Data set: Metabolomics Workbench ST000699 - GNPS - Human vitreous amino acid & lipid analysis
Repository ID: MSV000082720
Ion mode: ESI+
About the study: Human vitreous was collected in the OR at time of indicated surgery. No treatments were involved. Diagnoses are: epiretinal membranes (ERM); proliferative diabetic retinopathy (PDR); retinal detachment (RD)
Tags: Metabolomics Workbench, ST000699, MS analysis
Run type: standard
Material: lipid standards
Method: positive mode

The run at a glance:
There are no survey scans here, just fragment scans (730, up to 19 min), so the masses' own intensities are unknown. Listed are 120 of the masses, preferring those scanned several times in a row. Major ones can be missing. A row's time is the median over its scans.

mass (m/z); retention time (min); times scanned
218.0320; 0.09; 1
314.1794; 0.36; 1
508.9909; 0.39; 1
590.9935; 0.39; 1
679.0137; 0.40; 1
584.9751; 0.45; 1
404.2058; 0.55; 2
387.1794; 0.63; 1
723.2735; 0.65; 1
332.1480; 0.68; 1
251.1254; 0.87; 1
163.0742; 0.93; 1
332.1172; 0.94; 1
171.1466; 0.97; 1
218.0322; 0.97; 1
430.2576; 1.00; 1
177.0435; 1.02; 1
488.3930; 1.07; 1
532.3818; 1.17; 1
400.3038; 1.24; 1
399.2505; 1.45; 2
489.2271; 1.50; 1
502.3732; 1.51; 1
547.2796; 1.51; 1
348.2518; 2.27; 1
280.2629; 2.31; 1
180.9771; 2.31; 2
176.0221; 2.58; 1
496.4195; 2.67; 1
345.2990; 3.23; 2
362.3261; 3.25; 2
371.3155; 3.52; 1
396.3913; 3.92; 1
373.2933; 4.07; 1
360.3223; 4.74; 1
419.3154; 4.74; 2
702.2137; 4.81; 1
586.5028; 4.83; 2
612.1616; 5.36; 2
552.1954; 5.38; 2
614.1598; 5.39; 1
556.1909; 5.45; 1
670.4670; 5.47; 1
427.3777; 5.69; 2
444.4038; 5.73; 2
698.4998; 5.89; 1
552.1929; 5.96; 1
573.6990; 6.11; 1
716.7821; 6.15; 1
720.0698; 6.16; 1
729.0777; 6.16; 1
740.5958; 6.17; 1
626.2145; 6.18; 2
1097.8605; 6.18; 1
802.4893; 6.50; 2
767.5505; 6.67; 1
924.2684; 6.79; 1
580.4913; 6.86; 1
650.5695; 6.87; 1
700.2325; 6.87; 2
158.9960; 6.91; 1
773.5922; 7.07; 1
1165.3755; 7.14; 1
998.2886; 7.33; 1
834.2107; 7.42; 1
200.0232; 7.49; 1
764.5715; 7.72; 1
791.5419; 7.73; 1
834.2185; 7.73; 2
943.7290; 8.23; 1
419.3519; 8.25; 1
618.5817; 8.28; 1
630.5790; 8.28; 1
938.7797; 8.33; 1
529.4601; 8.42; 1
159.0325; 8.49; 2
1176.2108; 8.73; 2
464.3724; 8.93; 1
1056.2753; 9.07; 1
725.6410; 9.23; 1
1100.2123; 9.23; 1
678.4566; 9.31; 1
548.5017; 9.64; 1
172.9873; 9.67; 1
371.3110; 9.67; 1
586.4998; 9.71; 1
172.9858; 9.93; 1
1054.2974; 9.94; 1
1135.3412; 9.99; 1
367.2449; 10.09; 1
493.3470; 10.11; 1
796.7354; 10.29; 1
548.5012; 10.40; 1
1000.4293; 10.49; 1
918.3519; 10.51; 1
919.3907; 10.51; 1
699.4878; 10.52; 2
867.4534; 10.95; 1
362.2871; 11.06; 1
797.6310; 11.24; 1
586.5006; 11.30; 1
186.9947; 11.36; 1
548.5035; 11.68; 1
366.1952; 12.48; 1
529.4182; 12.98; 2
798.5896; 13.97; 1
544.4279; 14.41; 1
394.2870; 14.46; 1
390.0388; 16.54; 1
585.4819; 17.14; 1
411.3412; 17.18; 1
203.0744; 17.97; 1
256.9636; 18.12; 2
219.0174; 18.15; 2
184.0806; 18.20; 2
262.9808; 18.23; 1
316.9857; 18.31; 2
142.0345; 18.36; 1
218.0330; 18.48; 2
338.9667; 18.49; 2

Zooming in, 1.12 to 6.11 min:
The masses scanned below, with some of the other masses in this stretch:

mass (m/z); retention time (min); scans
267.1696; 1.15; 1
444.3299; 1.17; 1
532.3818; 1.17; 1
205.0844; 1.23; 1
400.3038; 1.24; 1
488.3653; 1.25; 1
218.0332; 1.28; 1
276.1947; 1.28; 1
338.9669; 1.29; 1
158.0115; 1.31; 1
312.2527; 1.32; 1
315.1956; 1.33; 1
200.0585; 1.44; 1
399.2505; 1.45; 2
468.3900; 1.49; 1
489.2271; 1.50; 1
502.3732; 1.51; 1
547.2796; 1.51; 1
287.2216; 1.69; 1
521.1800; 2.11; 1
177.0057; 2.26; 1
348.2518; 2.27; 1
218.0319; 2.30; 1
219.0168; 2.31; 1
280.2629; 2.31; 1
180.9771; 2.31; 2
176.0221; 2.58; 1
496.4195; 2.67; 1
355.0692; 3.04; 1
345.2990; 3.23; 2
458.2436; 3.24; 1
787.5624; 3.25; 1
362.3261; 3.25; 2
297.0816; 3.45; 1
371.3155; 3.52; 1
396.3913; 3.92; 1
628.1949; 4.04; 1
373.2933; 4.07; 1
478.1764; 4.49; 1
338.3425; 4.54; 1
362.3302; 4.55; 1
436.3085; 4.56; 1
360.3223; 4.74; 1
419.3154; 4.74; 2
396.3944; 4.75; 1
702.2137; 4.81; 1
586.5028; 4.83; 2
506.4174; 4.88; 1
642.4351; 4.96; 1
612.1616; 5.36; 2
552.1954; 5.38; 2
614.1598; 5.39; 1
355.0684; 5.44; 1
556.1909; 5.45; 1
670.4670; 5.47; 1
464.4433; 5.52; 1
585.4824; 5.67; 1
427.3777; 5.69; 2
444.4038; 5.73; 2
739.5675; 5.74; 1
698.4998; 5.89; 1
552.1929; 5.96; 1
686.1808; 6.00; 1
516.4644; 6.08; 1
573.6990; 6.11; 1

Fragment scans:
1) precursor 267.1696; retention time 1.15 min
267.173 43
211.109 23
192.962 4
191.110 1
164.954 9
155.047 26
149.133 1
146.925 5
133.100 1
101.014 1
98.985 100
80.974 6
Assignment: Likely Tributyl phosphate, CCCCOP(=O)(OCCCC)OCCCC (C12H27O4P, [M+H]+). Likely class: Organic phosphoric acids and derivatives.
Chance of each structure for C12H27O4P [M+H]+:
  Tributyl phosphate, CCCCOP(=O)(OCCCC)OCCCC 0.78
  Triisobutyl phosphate, CC(C)COP(=O)(OCC(C)C)OCC(C)C 0.06
  something else 0.16
Peak assignments:
  80.974: H2O3P+ loss of C12H26O
  98.985: H4O4P+ loss of C12H24
  155.047: C4H12O4P+ loss of C8H16
  211.109: C8H20O4P+ from *OP(=O)(OCCCC)OCCCC
  267.173: C12H28O4P+ (precursor)

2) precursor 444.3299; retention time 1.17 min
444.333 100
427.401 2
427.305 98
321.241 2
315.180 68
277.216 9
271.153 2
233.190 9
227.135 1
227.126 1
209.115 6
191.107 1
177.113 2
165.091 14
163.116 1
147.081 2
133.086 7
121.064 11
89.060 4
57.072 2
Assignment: Likely CC(C)(C)CC(C)(C)c1ccc(OCCOCCOCCOCCOCCO)cc1 (C24H42O6, [M+NH4]+).
Chance of each structure for C24H42O6 [M+NH4]+:
  CC(C)(C)CC(C)(C)c1ccc(OCCOCCOCCOCCOCCO)cc1 0.74
  CCCCCC(C)(C)c1ccc(OCCOCCOCCOCCOCCO)cc1 0.05
  something else 0.21
Peak assignments:
  121.064: C8H9O+
  165.091: C10H13O2+
  233.190: C16H25O+ from *CCOc1ccc(C(C)(C)CC(C)(C)C)cc1
  315.180: C16H27O6+ from *c1ccc(OCCOCCOCCOCCOCCO)cc1
  427.305: C24H43O6+ loss of NH3
  444.333: C24H46NO6+ (precursor)

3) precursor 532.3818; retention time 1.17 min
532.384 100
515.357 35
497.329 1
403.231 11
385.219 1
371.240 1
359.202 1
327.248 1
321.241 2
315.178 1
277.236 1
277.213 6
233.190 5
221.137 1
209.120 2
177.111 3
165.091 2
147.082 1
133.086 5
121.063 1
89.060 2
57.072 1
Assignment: Likely CC(C)(C)CC(C)(C)c1ccc(OCCOCCOCCOCCOCCOCCOCCO)cc1 (C28H50O8, [M+NH4]+). Likely class: Benzene and substituted derivatives.
Chance of each structure for C28H50O8 [M+NH4]+:
  CC(C)(C)CC(C)(C)c1ccc(OCCOCCOCCOCCOCCOCCOCCO)cc1 0.75
  CCCCCC(C)(C)c1ccc(OCCOCCOCCOCCOCCOCCOCCO)cc1 0.04
  something else 0.21
Peak assignments:
  165.091: C10H13O2+
  233.190: C16H25O+ from *CCOc1ccc(C(C)(C)CC(C)(C)C)cc1
  403.231: C20H35O8+ from *c1ccc(OCCOCCOCCOCCOCCOCCOCCO)cc1
  515.357: C28H51O8+ loss of NH3
  532.384: C28H54NO8+ (precursor)

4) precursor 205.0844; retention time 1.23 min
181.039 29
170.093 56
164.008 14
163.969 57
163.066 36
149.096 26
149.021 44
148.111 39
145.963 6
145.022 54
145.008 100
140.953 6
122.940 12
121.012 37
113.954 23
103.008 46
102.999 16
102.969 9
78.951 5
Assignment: Ion formula probably C12H13O3+. The call may need more than this one scan. Much of the strong signal is not assigned to this ion.

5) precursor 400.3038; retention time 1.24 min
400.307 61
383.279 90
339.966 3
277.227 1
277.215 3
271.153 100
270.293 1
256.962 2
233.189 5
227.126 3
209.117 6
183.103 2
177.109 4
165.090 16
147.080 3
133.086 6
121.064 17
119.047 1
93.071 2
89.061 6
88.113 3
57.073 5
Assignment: [M+NH4]+ of C22H38O5; best candidate, uncertain: Triton X-45(n=4), CC(C)(C)CC(C)(C)c1ccc(OCCOCCOCCOCCO)cc1. Likely class: Benzene and substituted derivatives.
Chance of each structure for C22H38O5 [M+NH4]+:
  Triton X-45(n=4), CC(C)(C)CC(C)(C)c1ccc(OCCOCCOCCOCCO)cc1 0.69
  CCCCCC(C)(C)c1ccc(OCCOCCOCCOCCO)cc1 0.03
  something else 0.28
Peak assignments:
  121.064: C8H9O+
  165.090: C10H13O2+
  209.117: C12H17O3+
  271.153: C14H23O5+ loss of C8H19N
  383.279: C22H39O5+ loss of NH3
  400.307: C22H42NO5+ (precursor)

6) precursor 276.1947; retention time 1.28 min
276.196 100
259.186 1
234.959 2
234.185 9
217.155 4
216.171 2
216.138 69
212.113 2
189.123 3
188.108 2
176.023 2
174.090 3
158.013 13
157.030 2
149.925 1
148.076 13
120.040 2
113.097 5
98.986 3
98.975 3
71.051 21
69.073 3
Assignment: Mass differences fit C2H2O to 234.185. Low-mass fragments fit 113.097 C7H13O+. Tentative formulas, best first: C17H26NO2+, score 0.44. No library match.

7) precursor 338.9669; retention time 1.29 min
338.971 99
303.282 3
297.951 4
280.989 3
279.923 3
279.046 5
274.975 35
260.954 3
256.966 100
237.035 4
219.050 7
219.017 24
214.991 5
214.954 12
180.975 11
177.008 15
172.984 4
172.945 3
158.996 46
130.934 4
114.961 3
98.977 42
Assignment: Reads as inorganic or metal-containing ion.

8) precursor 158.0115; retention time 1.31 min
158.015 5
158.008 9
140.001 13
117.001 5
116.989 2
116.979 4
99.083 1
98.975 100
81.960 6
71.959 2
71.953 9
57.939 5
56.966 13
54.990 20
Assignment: Reads as inorganic or metal-containing ion.

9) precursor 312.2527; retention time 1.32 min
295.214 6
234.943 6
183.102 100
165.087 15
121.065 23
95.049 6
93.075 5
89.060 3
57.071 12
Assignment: Likely NP-40, CC(C)(C)CC(C)(C)c1ccc(OCCOCCO)cc1 (C18H30O3, [M+NH4]+).
Chance of each structure for C18H30O3 [M+NH4]+:
  NP-40, CC(C)(C)CC(C)(C)c1ccc(OCCOCCO)cc1 0.75
  something else 0.25
Peak assignments:
  95.049: C6H7O+
  121.065: C8H9O+
  183.102: C10H15O3+ from *c1ccc(OCCOCCO)cc1

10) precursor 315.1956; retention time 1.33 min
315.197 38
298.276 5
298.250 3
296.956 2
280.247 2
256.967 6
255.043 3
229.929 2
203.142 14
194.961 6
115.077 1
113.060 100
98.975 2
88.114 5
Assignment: Tentative formulas, best first: C20H27O3+, score 0.60. Assuming C20H27O3+: assigned ions: 203.142 C14H19O+, 113.060 C6H9O2+. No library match.

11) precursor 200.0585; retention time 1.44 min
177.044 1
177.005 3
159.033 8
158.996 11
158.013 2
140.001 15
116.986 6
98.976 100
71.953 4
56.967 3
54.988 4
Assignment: Likely calcium adduct ion: CaC7H14NO3+.

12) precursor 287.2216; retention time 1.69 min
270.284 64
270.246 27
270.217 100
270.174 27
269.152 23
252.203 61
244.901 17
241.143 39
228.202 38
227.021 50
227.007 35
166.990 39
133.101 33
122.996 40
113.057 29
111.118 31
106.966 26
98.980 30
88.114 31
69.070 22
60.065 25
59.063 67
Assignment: Ion formula probably C16H31O4+.

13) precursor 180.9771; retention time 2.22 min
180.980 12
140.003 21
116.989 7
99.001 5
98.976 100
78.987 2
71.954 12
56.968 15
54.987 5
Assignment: Reads as inorganic or metal-containing ion.

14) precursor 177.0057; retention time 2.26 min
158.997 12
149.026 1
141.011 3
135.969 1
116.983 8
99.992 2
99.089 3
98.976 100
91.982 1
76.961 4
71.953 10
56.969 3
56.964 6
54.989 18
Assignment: Reads as metal adduct ion.

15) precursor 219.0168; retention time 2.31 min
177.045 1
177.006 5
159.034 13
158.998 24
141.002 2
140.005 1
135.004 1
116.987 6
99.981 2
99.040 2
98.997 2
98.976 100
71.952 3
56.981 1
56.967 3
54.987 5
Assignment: Reads as metal adduct ion.

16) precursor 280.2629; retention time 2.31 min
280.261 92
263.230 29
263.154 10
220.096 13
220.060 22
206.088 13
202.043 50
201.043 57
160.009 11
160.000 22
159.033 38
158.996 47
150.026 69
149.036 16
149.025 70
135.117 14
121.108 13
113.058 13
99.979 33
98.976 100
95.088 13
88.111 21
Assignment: Composition C18H34NO+; not identified further. A better scan would help confirm this.

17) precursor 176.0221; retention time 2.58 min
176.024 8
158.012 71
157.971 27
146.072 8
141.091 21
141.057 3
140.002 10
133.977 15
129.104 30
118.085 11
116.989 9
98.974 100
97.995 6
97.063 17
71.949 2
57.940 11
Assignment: Likely calcium adduct ion: CaC4H10NO4+.

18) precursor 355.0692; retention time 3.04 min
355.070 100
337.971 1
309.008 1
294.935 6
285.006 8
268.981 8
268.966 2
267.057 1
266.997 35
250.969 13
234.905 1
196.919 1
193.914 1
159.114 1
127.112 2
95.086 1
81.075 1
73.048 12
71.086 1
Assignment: Reads as siloxane background ion.

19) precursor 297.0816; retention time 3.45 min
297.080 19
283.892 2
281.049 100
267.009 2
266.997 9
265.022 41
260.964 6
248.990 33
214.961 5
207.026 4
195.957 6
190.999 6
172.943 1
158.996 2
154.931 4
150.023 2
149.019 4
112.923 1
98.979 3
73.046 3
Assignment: Reads as siloxane background ion.

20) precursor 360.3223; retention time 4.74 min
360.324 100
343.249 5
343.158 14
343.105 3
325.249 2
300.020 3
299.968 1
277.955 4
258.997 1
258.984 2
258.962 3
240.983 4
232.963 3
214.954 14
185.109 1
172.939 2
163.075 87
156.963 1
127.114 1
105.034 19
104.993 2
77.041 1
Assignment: Ion formula probably C22H43NNaO+. This ion alone may not settle the call.

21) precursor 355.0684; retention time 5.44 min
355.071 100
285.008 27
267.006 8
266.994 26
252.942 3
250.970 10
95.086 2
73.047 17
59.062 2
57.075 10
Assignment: Low-mass fragments fit 95.086 C7H11+, 59.062 C2H7N2+. No formula scored well. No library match.

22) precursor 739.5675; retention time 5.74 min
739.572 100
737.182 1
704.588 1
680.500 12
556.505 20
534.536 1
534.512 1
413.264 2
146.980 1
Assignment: C40H81N2NaO6P+; most likely C40H81N2O6P as [M+Na]+. No structure assigned. Likely class: Sphingolipids.
Peak assignments:
  680.500: C37H72NNaO6P+ loss of C3H9N
  739.572: C40H81N2NaO6P+ (precursor)

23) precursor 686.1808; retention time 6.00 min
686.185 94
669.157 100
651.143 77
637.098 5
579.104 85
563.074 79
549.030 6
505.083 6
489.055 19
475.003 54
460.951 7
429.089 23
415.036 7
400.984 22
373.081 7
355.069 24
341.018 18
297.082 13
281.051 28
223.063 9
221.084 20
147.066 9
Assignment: Mass differences fit NH3 to 669.157, H2O + NH3 to 651.143. No formula scored well. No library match.

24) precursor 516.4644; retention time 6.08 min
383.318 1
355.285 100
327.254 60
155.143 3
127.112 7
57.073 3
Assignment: Composition C30H62NO5+; not identified further. Much of the strong signal is not assigned to this ion.

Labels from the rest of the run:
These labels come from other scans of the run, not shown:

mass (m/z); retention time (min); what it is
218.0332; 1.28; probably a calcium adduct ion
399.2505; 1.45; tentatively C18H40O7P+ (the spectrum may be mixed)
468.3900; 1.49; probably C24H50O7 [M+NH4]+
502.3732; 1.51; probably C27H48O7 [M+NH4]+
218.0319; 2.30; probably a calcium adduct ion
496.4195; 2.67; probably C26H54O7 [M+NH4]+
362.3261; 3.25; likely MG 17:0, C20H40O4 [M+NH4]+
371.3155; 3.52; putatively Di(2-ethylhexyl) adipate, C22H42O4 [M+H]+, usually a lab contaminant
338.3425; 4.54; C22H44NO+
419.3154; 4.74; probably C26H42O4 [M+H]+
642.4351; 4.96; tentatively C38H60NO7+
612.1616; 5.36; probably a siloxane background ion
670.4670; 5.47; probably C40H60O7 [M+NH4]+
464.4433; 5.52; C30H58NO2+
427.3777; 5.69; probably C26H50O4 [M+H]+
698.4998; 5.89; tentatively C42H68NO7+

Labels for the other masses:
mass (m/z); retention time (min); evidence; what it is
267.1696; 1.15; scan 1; likely Tributyl phosphate, C12H27O4P [M+H]+, usually a lab contaminant
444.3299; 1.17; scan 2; likely CC(C)(C)CC(C)(C)c1ccc(OCCOCCOCCOCCOCCO)cc1, C24H42O6 [M+NH4]+, usually a lab contaminant
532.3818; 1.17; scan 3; likely CC(C)(C)CC(C)(C)c1ccc(OCCOCCOCCOCCOCCOCCOCCO)cc1, C28H50O8 [M+NH4]+, usually a lab contaminant
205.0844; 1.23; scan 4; tentatively C12H13O3+ (the spectrum may be mixed)
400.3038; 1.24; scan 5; tentatively Triton X-45(n=4), C22H38O5 [M+NH4]+, usually a lab contaminant
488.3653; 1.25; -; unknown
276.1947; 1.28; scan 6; unknown
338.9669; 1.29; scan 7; probably an inorganic or metal-containing ion
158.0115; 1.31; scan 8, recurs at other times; probably an inorganic or metal-containing ion (perhaps background, or a peak's tail)
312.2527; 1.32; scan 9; likely NP-40, C18H30O3 [M+NH4]+, usually a lab contaminant
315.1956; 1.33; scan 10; unknown
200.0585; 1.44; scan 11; probably a calcium adduct ion
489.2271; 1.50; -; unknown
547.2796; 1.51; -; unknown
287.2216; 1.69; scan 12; tentatively C16H31O4+
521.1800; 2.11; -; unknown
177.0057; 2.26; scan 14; probably a metal adduct ion
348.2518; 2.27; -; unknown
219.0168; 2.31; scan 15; probably a metal adduct ion
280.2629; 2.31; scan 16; probably C18H34NO+
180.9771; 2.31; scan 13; probably an inorganic or metal-containing ion
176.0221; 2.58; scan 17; probably a calcium adduct ion
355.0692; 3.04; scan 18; probably a siloxane background ion
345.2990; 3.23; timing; probably [M+H]+ of the molecule that gives 362.3261 (likely MG 17:0)
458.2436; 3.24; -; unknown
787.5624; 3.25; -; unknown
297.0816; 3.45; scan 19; probably a siloxane background ion
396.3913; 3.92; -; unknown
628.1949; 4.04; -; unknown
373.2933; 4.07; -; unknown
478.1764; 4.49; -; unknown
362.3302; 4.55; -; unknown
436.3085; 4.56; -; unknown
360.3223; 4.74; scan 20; tentatively C22H43NNaO+
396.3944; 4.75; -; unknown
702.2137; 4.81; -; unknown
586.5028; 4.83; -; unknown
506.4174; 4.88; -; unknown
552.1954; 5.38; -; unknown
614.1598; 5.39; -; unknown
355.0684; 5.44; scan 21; unknown
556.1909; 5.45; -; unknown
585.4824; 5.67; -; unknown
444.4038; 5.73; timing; probably [M+NH4]+ of the molecule that gives 427.3777 (C26H50O4)
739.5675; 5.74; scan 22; probably C40H81N2O6P [M+Na]+
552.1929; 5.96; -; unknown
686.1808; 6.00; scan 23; unknown
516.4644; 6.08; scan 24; probably C30H62NO5+ (the spectrum may be mixed)
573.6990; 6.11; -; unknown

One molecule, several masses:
- At 3.25 min, 2 masses probably come from one molecule, likely MG 17:0 (C20H40O4): 362.3261 [M+NH4]+ and 345.2990 [M+H]+.
- At 5.69 min, 2 masses probably come from one molecule, C26H50O4: 427.3777 [M+H]+ and 444.4038 [M+NH4]+.